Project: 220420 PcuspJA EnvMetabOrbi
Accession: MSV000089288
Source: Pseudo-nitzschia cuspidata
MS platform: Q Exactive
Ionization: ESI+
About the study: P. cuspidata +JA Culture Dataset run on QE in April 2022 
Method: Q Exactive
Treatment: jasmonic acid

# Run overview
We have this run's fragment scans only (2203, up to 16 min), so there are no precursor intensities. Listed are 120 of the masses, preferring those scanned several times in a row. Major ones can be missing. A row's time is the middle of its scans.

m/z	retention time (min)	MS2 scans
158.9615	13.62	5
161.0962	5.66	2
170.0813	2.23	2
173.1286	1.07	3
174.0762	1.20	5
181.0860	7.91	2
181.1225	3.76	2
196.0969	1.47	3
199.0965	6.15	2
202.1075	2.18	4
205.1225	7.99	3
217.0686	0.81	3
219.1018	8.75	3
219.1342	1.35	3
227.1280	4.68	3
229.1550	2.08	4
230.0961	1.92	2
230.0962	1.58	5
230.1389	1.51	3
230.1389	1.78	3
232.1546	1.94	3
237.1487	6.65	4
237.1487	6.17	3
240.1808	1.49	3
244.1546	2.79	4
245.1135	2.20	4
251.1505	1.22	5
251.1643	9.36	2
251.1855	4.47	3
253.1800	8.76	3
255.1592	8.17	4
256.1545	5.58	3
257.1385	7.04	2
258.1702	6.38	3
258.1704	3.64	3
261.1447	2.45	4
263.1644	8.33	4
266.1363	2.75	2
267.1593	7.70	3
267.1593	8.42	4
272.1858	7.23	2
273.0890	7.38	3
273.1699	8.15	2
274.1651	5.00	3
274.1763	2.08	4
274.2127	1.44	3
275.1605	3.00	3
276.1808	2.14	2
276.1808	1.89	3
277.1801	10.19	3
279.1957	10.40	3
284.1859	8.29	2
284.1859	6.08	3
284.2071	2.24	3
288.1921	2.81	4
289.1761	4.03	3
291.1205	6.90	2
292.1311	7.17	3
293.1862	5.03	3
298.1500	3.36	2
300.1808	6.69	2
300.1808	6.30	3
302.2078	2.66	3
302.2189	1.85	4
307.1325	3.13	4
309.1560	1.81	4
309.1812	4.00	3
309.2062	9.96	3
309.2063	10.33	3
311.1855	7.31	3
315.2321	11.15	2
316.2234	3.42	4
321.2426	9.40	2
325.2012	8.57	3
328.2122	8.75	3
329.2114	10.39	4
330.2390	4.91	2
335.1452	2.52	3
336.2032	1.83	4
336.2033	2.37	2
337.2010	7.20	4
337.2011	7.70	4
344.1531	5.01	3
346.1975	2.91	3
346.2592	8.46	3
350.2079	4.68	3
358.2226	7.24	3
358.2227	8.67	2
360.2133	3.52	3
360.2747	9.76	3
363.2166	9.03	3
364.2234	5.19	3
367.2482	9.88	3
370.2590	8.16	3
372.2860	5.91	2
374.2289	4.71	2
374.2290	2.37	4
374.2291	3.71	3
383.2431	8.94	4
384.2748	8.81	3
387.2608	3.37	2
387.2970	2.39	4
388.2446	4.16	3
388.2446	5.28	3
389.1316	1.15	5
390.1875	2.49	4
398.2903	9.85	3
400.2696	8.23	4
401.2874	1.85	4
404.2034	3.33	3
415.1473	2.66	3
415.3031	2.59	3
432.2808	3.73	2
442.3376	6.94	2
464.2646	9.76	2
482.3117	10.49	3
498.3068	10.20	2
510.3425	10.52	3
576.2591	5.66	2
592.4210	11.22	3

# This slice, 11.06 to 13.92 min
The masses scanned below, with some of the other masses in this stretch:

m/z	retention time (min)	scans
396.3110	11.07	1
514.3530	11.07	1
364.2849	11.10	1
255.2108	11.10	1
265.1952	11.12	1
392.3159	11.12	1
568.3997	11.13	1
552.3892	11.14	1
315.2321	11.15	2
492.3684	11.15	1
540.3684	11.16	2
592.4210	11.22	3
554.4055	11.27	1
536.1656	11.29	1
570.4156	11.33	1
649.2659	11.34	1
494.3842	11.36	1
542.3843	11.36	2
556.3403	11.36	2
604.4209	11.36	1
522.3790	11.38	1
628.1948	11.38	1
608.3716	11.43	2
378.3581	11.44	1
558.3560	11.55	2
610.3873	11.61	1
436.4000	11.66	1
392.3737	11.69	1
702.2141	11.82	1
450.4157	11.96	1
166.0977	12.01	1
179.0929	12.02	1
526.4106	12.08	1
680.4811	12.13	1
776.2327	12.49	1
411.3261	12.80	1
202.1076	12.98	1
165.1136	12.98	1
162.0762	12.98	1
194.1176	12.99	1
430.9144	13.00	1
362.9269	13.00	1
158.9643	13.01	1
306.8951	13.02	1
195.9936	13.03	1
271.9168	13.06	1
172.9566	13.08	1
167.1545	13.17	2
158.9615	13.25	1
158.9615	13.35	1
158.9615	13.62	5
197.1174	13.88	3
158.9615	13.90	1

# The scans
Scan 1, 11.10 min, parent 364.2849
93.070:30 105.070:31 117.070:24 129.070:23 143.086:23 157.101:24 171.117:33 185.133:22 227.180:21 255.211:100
Likely formula C22H34O3 ([M+NH4]+, ion C22H38NO3+).
Peaks: m/z 255.211 C19H27+; m/z 185.133 C14H17+; m/z 171.117 C13H15+; m/z 157.101 C12H13+; m/z 143.086 C11H11+; m/z 129.070 C10H9+; m/z 117.070 C9H9+; m/z 105.070 C8H9+; m/z 93.070 C7H9+

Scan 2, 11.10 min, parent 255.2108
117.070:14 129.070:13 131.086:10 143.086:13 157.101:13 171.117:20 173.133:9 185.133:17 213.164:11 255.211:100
The ion is C19H27+.
Peaks: m/z 255.211 C19H27+ (precursor); m/z 213.164 C16H21+; m/z 185.133 C14H17+; m/z 173.133 C13H17+; m/z 171.117 C13H15+; m/z 157.101 C12H13+; m/z 143.086 C11H11+; m/z 131.086 C10H11+; m/z 129.070 C10H9+; m/z 117.070 C9H9+

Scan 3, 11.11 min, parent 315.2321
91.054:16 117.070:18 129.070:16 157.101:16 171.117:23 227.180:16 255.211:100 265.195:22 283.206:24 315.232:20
The ion is C21H31O2+.
Peaks: m/z 315.232 C21H31O2+ (precursor); m/z 283.206 C20H27O+; m/z 265.195 C20H25+; m/z 255.211 C19H27+; m/z 227.180 C17H23+; m/z 171.117 C13H15+; m/z 157.101 C12H13+; m/z 129.070 C10H9+; m/z 117.070 C9H9+; m/z 91.054 C7H7+

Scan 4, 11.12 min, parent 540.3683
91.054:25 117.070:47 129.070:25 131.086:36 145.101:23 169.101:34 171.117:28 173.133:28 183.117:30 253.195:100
Likely formula C33H46O5 ([M+NH4]+, ion C33H50NO5+).
Peaks: m/z 253.195 C19H25+; m/z 183.117 C14H15+; m/z 173.133 C13H17+; m/z 171.117 C13H15+; m/z 169.101 C13H13+; m/z 145.101 C11H13+; m/z 131.086 C10H11+; m/z 129.070 C10H9+; m/z 117.070 C9H9+; m/z 91.054 C7H7+

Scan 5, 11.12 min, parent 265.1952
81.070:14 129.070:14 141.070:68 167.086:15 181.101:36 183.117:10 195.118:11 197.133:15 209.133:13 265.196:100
The ion is C20H25+.
Peaks: m/z 265.196 C20H25+ (precursor); m/z 209.133 C16H17+; m/z 197.133 C15H17+; m/z 195.118 C15H15+; m/z 183.117 C14H15+; m/z 181.101 C14H13+; m/z 167.086 C13H11+; m/z 141.070 C11H9+; m/z 129.070 C10H9+; m/z 81.070 C6H9+

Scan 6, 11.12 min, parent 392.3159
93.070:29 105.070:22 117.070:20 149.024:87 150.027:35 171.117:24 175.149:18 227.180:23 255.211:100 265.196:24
Tentative composition C24H42NO3+.
Peaks: m/z 175.149 C13H19+; m/z 171.117 C13H15+; m/z 149.024 C8H5O3+; m/z 117.070 C9H9+; m/z 105.070 C8H9+; m/z 93.070 C7H9+

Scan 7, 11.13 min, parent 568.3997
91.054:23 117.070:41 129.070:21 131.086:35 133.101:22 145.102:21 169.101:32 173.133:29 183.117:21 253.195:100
Tentative composition C35H54NO5+.
Peaks: m/z 253.195 C19H25+; m/z 183.117 C14H15+; m/z 173.133 C13H17+; m/z 169.101 C13H13+; m/z 145.102 C11H13+; m/z 131.086 C10H11+; m/z 129.070 C10H9+; m/z 117.070 C9H9+; m/z 91.054 C7H7+

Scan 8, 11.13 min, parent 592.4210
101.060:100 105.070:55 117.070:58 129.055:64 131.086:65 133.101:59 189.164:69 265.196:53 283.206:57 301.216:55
Tentative composition C34H58NO7+.
Peaks: m/z 301.216 C20H29O2+; m/z 283.206 C20H27O+; m/z 265.196 C20H25+; m/z 189.164 C14H21+; m/z 131.086 C10H11+; m/z 129.055 C6H9O3+; m/z 117.070 C9H9+; m/z 105.070 C8H9+; m/z 101.060 C5H9O2+

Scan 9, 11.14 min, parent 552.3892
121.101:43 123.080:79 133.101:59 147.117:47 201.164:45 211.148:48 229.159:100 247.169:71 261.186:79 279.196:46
Tentative composition C31H54NO7+.
Peaks: m/z 279.196 C17H27O3+; m/z 261.186 C17H25O2+; m/z 247.169 C16H23O2+; m/z 229.159 C16H21O+; m/z 211.148 C16H19+; m/z 201.164 C15H21+; m/z 147.117 C11H15+

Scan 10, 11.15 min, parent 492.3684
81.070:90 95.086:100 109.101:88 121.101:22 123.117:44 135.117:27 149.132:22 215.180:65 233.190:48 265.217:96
Likely formula C29H46O5 ([M+NH4]+, ion C29H50NO5+). Likely class: Fatty Acyls.
Peaks: m/z 265.217 C17H29O2+; m/z 233.190 C16H25O+; m/z 215.180 C16H23+; m/z 149.132 C11H17+; m/z 135.117 C10H15+; m/z 123.117 C9H15+; m/z 109.101 C8H13+; m/z 95.086 C7H11+; m/z 81.070 C6H9+

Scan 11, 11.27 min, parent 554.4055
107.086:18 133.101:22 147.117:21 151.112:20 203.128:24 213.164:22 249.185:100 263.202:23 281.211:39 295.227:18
Tentative composition C31H56NO7+.
Peaks: m/z 295.227 C18H31O3+; m/z 281.211 C17H29O3+; m/z 263.202 C17H27O2+; m/z 249.185 C16H25O2+; m/z 213.164 C16H21+; m/z 203.128 C10H19O4+; m/z 151.112 C10H15O+; m/z 147.117 C11H15+; m/z 107.086 C8H11+

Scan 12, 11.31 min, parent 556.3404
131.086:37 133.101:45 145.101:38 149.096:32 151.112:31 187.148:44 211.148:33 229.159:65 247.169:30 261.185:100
Tentative formulas, best first: C29H51NO7P+, score 0.58. If right, neutral C29H50NO7P, [M+H]+. Assuming C29H51NO7P+: fragment formulas: 261.185 C17H25O2+, 247.169 C16H23O2+, 229.159 C16H21O+, 211.148 C16H19+, 187.148 C14H19+, 151.112 C10H15O+, 149.096 C10H13O+, 145.101 C11H13+, 131.086 C10H11+. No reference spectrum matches.

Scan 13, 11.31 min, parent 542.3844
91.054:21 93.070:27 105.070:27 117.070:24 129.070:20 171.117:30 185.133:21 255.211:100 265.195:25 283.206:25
The ion is C33H52NO5+.
Peaks: m/z 283.206 C20H27O+; m/z 265.195 C20H25+; m/z 255.211 C19H27+; m/z 185.133 C14H17+; m/z 171.117 C13H15+; m/z 129.070 C10H9+; m/z 117.070 C9H9+; m/z 105.070 C8H9+; m/z 93.070 C7H9+; m/z 91.054 C7H7+

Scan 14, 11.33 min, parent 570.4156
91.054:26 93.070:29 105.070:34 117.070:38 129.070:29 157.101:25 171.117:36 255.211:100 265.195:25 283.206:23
Tentative composition C35H56NO5+.
Peaks: m/z 283.206 C20H27O+; m/z 265.195 C20H25+; m/z 255.211 C19H27+; m/z 171.117 C13H15+; m/z 157.101 C12H13+; m/z 129.070 C10H9+; m/z 117.070 C9H9+; m/z 105.070 C8H9+; m/z 93.070 C7H9+; m/z 91.054 C7H7+

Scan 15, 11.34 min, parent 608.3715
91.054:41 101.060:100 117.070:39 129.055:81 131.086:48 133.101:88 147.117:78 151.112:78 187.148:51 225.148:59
Tentative formulas, best first: C33H55NO7P+, score 0.57. If right, neutral C33H54NO7P, [M+H]+. Assuming C33H55NO7P+: fragment formulas: 225.148 C13H21O3+, 187.148 C14H19+, 151.112 C10H15O+, 147.117 C11H15+, 131.086 C10H11+, 129.055 C6H9O3+, 117.070 C9H9+, 101.060 C5H9O2+, 91.054 C7H7+. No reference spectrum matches.

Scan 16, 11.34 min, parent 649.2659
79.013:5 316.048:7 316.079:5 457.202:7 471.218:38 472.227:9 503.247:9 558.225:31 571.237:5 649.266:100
Tentative formulas, best first: C37H37N4O7+, score 0.09. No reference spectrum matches.

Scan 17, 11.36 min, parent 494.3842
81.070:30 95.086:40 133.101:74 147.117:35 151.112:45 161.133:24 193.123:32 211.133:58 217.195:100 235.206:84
The ion is C29H52NO5+. Likely class: Fatty Acyls.
Peaks: m/z 235.206 C16H27O+; m/z 217.195 C16H25+; m/z 211.133 C12H19O3+; m/z 193.123 C12H17O2+; m/z 161.133 C12H17+; m/z 151.112 C10H15O+; m/z 147.117 C11H15+; m/z 95.086 C7H11+; m/z 81.070 C6H9+

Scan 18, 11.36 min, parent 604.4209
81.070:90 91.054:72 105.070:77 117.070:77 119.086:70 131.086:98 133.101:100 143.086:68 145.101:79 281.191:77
Likely formula C35H54O7 ([M+NH4]+, ion C35H58NO7+).
Peaks: m/z 281.191 C20H25O+; m/z 145.101 C11H13+; m/z 143.086 C11H11+; m/z 131.086 C10H11+; m/z 119.086 C9H11+; m/z 117.070 C9H9+; m/z 105.070 C8H9+; m/z 91.054 C7H7+; m/z 81.070 C6H9+

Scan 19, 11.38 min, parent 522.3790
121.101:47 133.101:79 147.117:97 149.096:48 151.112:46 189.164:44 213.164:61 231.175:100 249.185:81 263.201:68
The ion is C30H52NO6+.
Peaks: m/z 263.201 C17H27O2+; m/z 249.185 C16H25O2+; m/z 231.175 C16H23O+; m/z 213.164 C16H21+; m/z 189.164 C14H21+; m/z 151.112 C10H15O+; m/z 149.096 C10H13O+; m/z 147.117 C11H15+

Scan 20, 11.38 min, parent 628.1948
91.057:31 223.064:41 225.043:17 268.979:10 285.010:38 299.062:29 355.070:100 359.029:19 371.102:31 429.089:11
Likely siloxane background ion.

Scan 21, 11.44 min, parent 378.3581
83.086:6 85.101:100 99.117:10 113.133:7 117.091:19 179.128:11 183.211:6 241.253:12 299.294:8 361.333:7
Likely formula C21H44O4 ([M+NH4]+, ion C21H48NO4+). Likely class: Organooxygen compounds.
Peaks: m/z 299.294 C19H39O2+; m/z 183.211 C13H27+; m/z 179.128 C8H19O4+; m/z 117.091 C6H13O2+; m/z 113.133 C8H17+; m/z 99.117 C7H15+; m/z 85.101 C6H13+; m/z 83.086 C6H11+

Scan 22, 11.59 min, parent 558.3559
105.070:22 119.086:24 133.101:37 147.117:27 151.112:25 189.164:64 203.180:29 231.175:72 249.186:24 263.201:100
Tentative formulas, best first: C29H53NO7P+, score 0.61. If right, neutral C29H52NO7P, [M+H]+. Assuming C29H53NO7P+: fragments: 263.201 C17H27O2+, 249.186 C16H25O2+, 231.175 C16H23O+, 203.180 C15H23+, 189.164 C14H21+, 151.112 C10H15O+, 147.117 C11H15+, 119.086 C9H11+, 105.070 C8H9+. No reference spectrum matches.

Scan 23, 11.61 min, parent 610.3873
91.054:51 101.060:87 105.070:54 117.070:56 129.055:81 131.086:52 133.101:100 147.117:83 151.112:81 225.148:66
By mass alone: 151.112 C10H15O+, 147.117 C11H15+, 131.086 C10H11+, 129.055 C6H9O3+, 117.070 C9H9+, 105.070 C8H9+, 101.060 C5H9O2+, 91.054 C7H7+. Often a marker: 91.054 (benzyl or tropylium); isomers are possible. No formula scored well. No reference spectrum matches.

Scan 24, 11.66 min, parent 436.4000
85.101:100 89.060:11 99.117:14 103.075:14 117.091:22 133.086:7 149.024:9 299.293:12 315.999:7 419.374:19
Likely formula C24H50O5 ([M+NH4]+, ion C24H54NO5+). Likely class: Organooxygen compounds.
Candidates for C24H50O5 [M+NH4]+, with the chance of each: CCCCCCCCCCCCCOCC(C)OCC(C)OCC(C)OCCO (in silico): 7%; CCCCCCCCCCCCCOCC(C)OCC(C)OCCOCCOC (in silico): 6%; something else: 87%
Peaks: m/z 419.374 C24H51O5+; m/z 117.091 C6H13O2+; m/z 103.075 C5H11O2+; m/z 99.117 C7H15+; m/z 85.101 C6H13+

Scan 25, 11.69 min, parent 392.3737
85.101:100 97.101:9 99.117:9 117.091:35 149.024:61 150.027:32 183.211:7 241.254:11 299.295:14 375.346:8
Likely formula C22H46O4 ([M+NH4]+, ion C22H50NO4+). Likely class: Organooxygen compounds.
Candidates for C22H46O4 [M+NH4]+, with the chance of each: CCCCCCCCCCCCCOCC(C)OCC(C)OCC(C)O (in silico): 14%; 2-[2-[2-(11-methyldodecoxy)propoxy]propoxy]propan-1-ol, CC(C)CCCCCCCCCCOC(C)COC(C)COC(C)CO: 4%; something else: 82%
Peaks: m/z 375.346 C22H47O4+; m/z 299.295 C19H39O2+; m/z 183.211 C13H27+; m/z 117.091 C6H13O2+; m/z 99.117 C7H15+; m/z 97.101 C7H13+; m/z 85.101 C6H13+

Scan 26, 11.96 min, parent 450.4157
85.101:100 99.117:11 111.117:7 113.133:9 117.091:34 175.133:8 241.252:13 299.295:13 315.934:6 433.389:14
Likely formula C25H52O5 ([M+NH4]+, ion C25H56NO5+). Likely class: Organooxygen compounds.
Candidates for C25H52O5 [M+NH4]+, with the chance of each: CCCCCCCCCCCCCOCC(C)OCC(C)OCC(C)OCC(C)O (in silico): 17%; CC(C)CCCCCCCCCCOCC(C)OCC(C)OCC(C)OCC(C)O (in silico): 3%; something else: 80%
Peaks: m/z 433.389 C25H53O5+; m/z 241.252 C16H33O+; m/z 175.133 C9H19O3+; m/z 117.091 C6H13O2+; m/z 113.133 C8H17+; m/z 111.117 C8H15+; m/z 99.117 C7H15+; m/z 85.101 C6H13+

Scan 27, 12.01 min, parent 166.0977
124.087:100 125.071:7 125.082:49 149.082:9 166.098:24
Likely formula C8H11N3O ([M+H]+, ion C8H12N3O+).
Candidates for C8H11N3O [M+H]+, with the chance of each: N-(2,5-dimethylpyrimidin-4-yl)acetamide, CC(=O)Nc1nc(C)ncc1C (in silico): 9%; CC(=O)Nc1cnc(C)nc1C (in silico): 4%; CC(=O)Nc1nc(C)cnc1C (in silico): 4%; something else: 83%
Peaks: m/z 166.098 C8H12N3O+ (precursor); m/z 125.071 C6H9N2O+; m/z 124.087 C6H10N3+

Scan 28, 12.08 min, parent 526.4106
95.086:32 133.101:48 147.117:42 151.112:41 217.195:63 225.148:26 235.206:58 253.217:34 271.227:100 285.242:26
Tentative composition C30H56NO6+.
Peaks: m/z 285.242 C17H33O3+; m/z 271.227 C16H31O3+; m/z 253.217 C16H29O2+; m/z 235.206 C16H27O+; m/z 225.148 C13H21O3+; m/z 217.195 C16H25+; m/z 151.112 C10H15O+; m/z 147.117 C11H15+; m/z 95.086 C7H11+

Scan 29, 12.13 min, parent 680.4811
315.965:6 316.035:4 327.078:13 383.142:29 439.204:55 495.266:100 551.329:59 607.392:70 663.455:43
[M+NH4]+ of C42H63O4P, probably Tris(2,4-di-tert-butylphenyl)phosphate, CC(C)(C)c1ccc(OP(=O)(Oc2ccc(C(C)(C)C)cc2C(C)(C)C)Oc2ccc(C(C)(C)C)cc2C(C)(C)C)c(C(C)(C)C)c1. Likely class: Organic phosphoric acids and derivatives.
Candidates for C42H63O4P [M+NH4]+, with the chance of each: Tris(2,4-di-tert-butylphenyl)phosphate, CC(C)(C)c1ccc(OP(=O)(Oc2ccc(C(C)(C)C)cc2C(C)(C)C)Oc2ccc(C(C)(C)C)cc2C(C)(C)C)c(C(C)(C)C)c1: 83%; something else: 17%
Peaks: m/z 663.455 C42H64O4P+; m/z 607.392 C38H56O4P+; m/z 551.329 C34H48O4P+; m/z 495.266 C30H40O4P+; m/z 439.204 C26H32O4P+; m/z 383.142 C22H24O4P+; m/z 327.078 C18H16O4P+

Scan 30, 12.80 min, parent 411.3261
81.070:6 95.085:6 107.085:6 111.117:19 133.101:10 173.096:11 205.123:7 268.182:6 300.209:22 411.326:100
The ion is C28H43O2+. Likely class: Steroids and steroid derivatives.
Peaks: m/z 411.326 C28H43O2+ (precursor); m/z 300.209 C20H28O2+•; m/z 268.182 C19H24O+•; m/z 205.123 C13H17O2+; m/z 173.096 C12H13O+; m/z 111.117 C8H15+; m/z 107.085 C8H11+; m/z 95.085 C7H11+; m/z 81.070 C6H9+

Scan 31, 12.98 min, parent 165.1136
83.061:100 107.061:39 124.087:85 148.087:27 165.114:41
The ion is C8H13N4+.
Peaks: m/z 165.114 C8H13N4+ (precursor); m/z 148.087 C8H10N3+; m/z 124.087 C6H10N3+; m/z 107.061 C6H7N2+; m/z 83.061 C4H7N2+

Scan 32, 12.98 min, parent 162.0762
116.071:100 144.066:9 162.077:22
Likely formula C6H11NO4 ([M+H]+, ion C6H12NO4+).
Peaks: m/z 162.077 C6H12NO4+ (precursor); m/z 144.066 C6H10NO3+; m/z 116.071 C5H10NO2+

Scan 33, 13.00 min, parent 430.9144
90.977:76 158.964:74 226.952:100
Likely salt cluster ion.

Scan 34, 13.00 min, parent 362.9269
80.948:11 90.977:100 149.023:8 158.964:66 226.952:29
Likely salt cluster ion.

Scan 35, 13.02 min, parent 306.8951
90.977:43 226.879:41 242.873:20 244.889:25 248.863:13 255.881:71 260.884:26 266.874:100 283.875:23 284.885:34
Likely inorganic or metal-containing ion.

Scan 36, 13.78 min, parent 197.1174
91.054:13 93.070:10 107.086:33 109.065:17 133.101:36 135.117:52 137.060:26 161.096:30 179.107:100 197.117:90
[M+H]+, C11H16O3, CC1(C)CC(O)CC2(C)OC(=O)C=C12, Loliolide [level 2]. Compound class: Benzofurans.
Peaks: m/z 197.117 C11H17O3+ (precursor); m/z 179.107 C11H15O2+; m/z 161.096 C11H13O+; m/z 137.060 C8H9O2+; m/z 135.117 C10H15+; m/z 109.065 C7H9O+; m/z 107.086 C8H11+; m/z 93.070 C7H9+; m/z 91.054 C7H7+

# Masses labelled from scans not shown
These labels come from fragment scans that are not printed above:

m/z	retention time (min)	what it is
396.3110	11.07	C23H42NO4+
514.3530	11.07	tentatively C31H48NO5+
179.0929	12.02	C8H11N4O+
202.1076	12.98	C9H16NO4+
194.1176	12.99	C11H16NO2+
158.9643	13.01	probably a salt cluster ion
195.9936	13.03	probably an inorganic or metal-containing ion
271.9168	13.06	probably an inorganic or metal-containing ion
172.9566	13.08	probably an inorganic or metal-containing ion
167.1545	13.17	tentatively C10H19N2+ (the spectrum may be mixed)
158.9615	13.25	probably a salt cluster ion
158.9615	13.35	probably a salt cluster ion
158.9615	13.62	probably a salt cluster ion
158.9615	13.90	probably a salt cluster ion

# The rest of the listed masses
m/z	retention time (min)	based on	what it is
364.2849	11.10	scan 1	probably C22H34O3 [M+NH4]+
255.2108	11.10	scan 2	C19H27+
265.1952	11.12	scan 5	C20H25+
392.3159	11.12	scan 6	tentatively C24H42NO3+
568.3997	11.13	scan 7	tentatively C35H54NO5+
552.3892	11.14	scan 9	tentatively C31H54NO7+
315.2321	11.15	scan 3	C21H31O2+
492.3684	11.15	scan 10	probably C29H46O5 [M+NH4]+
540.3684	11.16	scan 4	probably C33H46O5 [M+NH4]+
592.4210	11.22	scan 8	tentatively C34H58NO7+
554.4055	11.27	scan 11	tentatively C31H56NO7+
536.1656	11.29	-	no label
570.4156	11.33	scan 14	tentatively C35H56NO5+
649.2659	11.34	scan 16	no label
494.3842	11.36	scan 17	C29H52NO5+
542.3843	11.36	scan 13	C33H52NO5+
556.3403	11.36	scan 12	no label
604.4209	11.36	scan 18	probably C35H54O7 [M+NH4]+
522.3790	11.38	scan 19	C30H52NO6+
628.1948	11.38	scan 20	probably a siloxane background ion
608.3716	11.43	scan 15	no label
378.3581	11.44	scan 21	probably C21H44O4 [M+NH4]+
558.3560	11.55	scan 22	no label
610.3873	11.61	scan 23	no label
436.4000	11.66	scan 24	probably C24H50O5 [M+NH4]+
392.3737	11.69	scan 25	probably C22H46O4 [M+NH4]+
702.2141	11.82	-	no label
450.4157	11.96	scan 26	probably C25H52O5 [M+NH4]+
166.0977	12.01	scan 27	probably C8H11N3O [M+H]+
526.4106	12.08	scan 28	tentatively C30H56NO6+
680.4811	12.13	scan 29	likely Tris(2,4-di-tert-butylphenyl)phosphate, C42H63O4P [M+NH4]+, usually a lab contaminant
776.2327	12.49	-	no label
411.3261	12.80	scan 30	C28H43O2+
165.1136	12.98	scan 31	C8H13N4+
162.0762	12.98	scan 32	probably C6H11NO4 [M+H]+
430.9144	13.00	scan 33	probably a salt cluster ion
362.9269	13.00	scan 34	probably a salt cluster ion
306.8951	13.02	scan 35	probably an inorganic or metal-containing ion
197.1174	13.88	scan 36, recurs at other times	putatively Loliolide, C11H16O3 [M+H]+ (perhaps background, or a peak's tail)